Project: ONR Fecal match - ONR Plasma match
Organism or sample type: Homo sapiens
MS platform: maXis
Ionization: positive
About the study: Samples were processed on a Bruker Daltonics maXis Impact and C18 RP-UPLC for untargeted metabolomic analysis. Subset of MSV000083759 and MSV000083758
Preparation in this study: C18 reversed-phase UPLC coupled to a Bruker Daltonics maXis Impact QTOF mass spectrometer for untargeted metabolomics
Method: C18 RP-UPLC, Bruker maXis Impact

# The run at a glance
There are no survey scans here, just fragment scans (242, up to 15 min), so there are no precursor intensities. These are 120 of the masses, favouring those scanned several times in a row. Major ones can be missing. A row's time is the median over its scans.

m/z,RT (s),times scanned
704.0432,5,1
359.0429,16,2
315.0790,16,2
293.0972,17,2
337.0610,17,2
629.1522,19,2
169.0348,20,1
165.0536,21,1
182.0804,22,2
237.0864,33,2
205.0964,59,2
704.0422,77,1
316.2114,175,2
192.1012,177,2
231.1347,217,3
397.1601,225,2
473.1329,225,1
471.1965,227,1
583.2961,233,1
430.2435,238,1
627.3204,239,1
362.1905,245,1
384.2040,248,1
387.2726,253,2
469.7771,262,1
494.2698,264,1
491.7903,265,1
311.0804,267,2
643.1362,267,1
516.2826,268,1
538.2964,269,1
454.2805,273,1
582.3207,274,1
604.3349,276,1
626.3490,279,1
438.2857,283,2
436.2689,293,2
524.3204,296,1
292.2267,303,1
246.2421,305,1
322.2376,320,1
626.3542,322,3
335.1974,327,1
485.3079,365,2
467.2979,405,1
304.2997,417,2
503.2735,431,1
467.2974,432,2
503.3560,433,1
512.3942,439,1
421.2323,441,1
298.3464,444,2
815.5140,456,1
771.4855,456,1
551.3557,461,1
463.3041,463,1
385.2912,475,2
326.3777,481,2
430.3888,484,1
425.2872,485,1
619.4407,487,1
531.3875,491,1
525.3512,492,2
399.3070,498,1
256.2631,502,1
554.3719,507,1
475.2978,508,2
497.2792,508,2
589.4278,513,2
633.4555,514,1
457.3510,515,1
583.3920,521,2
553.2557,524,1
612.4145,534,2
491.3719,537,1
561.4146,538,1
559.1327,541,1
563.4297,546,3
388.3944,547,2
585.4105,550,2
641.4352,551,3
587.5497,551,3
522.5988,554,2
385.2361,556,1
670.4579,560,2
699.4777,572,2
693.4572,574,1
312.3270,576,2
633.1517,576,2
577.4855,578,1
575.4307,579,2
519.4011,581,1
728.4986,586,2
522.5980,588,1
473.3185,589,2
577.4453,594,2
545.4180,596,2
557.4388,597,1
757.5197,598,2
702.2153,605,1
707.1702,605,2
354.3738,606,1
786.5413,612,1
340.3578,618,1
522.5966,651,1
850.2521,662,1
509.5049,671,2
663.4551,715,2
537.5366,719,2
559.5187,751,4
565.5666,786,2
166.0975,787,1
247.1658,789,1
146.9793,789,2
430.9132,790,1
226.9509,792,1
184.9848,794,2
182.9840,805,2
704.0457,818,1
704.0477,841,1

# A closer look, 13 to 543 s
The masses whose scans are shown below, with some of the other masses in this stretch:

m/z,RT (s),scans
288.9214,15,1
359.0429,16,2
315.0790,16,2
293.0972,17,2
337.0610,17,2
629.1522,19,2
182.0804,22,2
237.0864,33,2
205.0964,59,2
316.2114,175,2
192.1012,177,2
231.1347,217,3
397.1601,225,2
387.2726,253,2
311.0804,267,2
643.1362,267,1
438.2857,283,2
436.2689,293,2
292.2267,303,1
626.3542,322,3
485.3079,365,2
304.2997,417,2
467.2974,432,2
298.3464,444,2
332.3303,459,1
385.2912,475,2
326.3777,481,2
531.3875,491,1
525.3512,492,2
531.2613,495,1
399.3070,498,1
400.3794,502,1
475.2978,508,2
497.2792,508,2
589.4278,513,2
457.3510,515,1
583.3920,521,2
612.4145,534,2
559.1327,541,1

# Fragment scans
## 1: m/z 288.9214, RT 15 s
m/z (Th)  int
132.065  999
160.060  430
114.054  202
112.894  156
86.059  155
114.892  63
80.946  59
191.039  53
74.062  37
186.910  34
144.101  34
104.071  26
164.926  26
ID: Fragments with one fitting formula: 86.059 C4H8NO+.

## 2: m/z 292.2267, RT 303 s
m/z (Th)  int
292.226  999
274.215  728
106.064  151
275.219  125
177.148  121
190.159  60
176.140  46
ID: Ion C18H30NO2+, likely [M+H]+ of C18H29NO2; structure open.
Peaks:
106.064 C7H8N+
190.159 C13H20N+
274.215 C18H28NO+ (loss of H2O)
292.226 C18H30NO2+ precursor

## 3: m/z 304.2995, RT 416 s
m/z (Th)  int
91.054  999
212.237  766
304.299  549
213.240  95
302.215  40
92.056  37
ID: Benzododecinium, CCCCCCCCCCCC[N+](C)(C)Cc1ccccc1 or a close isomer (C21H38N, [M]+). Likely class: Benzene and substituted derivatives.
Peaks:
91.054 C7H7+
212.237 C14H30N+ (loss of C7H8)
304.299 C21H38N+ precursor

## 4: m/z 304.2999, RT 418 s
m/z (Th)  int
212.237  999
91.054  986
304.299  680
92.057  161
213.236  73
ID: Benzododecinium, CCCCCCCCCCCC[N+](C)(C)Cc1ccccc1 or a close isomer (C21H38N, [M]+). Likely class: Benzene and substituted derivatives.
Peaks:
91.054 C7H7+
212.237 C14H30N+ (loss of C7H8)
304.299 C21H38N+ precursor

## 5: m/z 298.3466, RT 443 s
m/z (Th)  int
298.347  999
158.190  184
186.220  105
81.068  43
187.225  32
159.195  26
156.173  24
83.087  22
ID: Composition C20H44N+; not identified further. Likely class: Organonitrogen compounds.
Peaks:
156.173 C10H22N+
158.190 C10H24N+
186.220 C12H28N+
298.347 C20H44N+ precursor

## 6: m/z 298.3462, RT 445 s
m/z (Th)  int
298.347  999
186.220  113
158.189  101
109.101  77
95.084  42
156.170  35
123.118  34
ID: Composition C20H44N+; not identified further. Likely class: Organonitrogen compounds.
Peaks:
158.189 C10H24N+
186.220 C12H28N+
298.347 C20H44N+ precursor

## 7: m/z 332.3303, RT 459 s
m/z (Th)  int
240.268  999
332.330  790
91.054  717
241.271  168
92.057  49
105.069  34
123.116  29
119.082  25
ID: Benzyl-dimethyl-tetradecylammonium, CCCCCCCCCCCCCC[N+](C)(C)Cc1ccccc1 or a close isomer (C23H42N, [M]+). Likely class: Benzene and substituted derivatives.
Peaks:
91.054 C7H7+
240.268 C16H34N+ (loss of C7H8)
332.330 C23H42N+ precursor

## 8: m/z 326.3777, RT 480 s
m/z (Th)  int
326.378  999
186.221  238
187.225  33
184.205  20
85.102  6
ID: Didecyl-dimethylammonium, CCCCCCCCCC[N+](C)(C)CCCCCCCCCC or a close isomer (C22H48N, [M]+). Likely class: Organonitrogen compounds.
Peaks:
184.205 C12H26N+
186.221 C12H28N+
326.378 C22H48N+ precursor

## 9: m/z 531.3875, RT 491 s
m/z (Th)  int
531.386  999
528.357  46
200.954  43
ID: Tentative composition C27H56NaO8+. This ion alone may not settle the call.

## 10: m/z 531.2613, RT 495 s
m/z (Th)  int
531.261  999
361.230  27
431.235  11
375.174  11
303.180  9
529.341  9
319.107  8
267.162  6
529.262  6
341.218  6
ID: C33H34F3N2O+ fits the precursor's mass; [M+H]+ of C33H33F3N2O. Structure not assigned.
Peaks:
267.162 C18H21NO+•
303.180 C16H24F3NO+•
319.107 C24H15O+
375.174 C28H23O+
431.235 C32H31O+
531.261 C33H34F3N2O+ precursor

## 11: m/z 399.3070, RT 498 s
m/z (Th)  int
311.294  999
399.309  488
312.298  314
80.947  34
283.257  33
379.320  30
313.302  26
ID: Ranked ion formulas (unconfirmed): C23H43O5+ 0.20.

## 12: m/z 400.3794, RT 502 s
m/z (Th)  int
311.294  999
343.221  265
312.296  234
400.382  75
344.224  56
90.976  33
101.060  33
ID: Composition C24H50NO3+; not identified further.
Ranked candidates for C24H50NO3 [M]+:
0.46 2-hydroxyethyl-dimethyl-(2-octadecanoyloxyethyl)azanium, CCCCCCCCCCCCCCCCCC(=O)OCC[N+](C)(C)CCO
0.54 something else
Peaks:
311.294 C20H39O2+ (loss of C4H11NO)

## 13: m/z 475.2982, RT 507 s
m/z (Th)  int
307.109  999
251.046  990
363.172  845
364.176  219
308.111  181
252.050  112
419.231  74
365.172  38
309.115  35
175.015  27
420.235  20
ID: Ion C28H44O4P+, likely [M+H]+ of C28H43O4P; structure open. Likely class: Organic phosphoric acids and derivatives.
Peaks:
307.109 C16H20O4P+
363.172 C20H28O4P+
419.231 C24H36O4P+ (loss of C4H8)

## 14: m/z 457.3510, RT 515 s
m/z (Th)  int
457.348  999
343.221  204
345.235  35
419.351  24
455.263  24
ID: Tentative composition C26H49O6+. This scan alone may not settle the call.

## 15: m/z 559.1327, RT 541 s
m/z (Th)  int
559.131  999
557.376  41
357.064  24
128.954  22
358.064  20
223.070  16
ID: Reads as siloxane background ion. This scan alone may not settle the call.

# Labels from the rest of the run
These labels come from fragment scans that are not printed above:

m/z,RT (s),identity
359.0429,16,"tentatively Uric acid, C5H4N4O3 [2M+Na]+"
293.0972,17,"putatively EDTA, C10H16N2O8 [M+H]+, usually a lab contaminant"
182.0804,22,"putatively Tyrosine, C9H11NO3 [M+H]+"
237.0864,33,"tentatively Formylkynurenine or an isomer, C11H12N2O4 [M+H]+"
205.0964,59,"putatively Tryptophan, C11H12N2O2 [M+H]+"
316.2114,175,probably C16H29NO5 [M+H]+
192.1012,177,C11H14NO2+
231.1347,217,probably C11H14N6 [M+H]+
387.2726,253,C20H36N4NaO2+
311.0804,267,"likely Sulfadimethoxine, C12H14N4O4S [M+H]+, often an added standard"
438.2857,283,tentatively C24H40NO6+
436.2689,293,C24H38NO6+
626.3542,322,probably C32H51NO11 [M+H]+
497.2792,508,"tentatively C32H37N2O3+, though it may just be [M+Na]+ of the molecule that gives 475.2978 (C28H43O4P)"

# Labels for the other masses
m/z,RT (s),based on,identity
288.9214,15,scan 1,unknown
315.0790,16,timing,"probably [M+Na]+ of the molecule that gives 293.0972 (putatively EDTA), usually a lab contaminant"
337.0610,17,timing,"probably [M+2Na-H]+ of the molecule that gives 293.0972 (putatively EDTA), usually a lab contaminant"
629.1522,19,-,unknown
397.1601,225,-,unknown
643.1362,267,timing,"probably [2M+Na]+ of the molecule that gives 311.0804 (likely Sulfadimethoxine), often an added standard"
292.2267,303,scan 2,probably C18H29NO2 [M+H]+
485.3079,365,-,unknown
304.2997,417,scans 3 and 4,"Benzododecinium or an isomer, C21H38N [M]+, usually a lab contaminant"
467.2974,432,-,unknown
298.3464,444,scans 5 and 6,C20H44N+
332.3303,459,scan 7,"Benzyl-dimethyl-tetradecylammonium or an isomer, C23H42N [M]+, usually a lab contaminant"
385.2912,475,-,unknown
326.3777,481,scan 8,"Didecyl-dimethylammonium or an isomer, C22H48N [M]+, usually a lab contaminant"
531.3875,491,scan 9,tentatively C27H56NaO8+
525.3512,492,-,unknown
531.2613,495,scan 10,probably C33H33F3N2O [M+H]+
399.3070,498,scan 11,unknown
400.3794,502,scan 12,C24H50NO3+
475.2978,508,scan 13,probably C28H43O4P [M+H]+
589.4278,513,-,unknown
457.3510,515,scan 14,tentatively C26H49O6+
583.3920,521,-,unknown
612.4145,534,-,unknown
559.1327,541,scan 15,probably a siloxane background ion

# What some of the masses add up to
- At 17 s, 3 masses probably come from one molecule, putatively EDTA (C10H16N2O8), usually a lab contaminant: 293.0972 [M+H]+, 315.0790 [M+Na]+ and 337.0610 [M+2Na-H]+.
- At 267 s, 2 masses probably come from one molecule, likely Sulfadimethoxine (C12H14N4O4S), often an added standard: 311.0804 [M+H]+ and 643.1362 [2M+Na]+.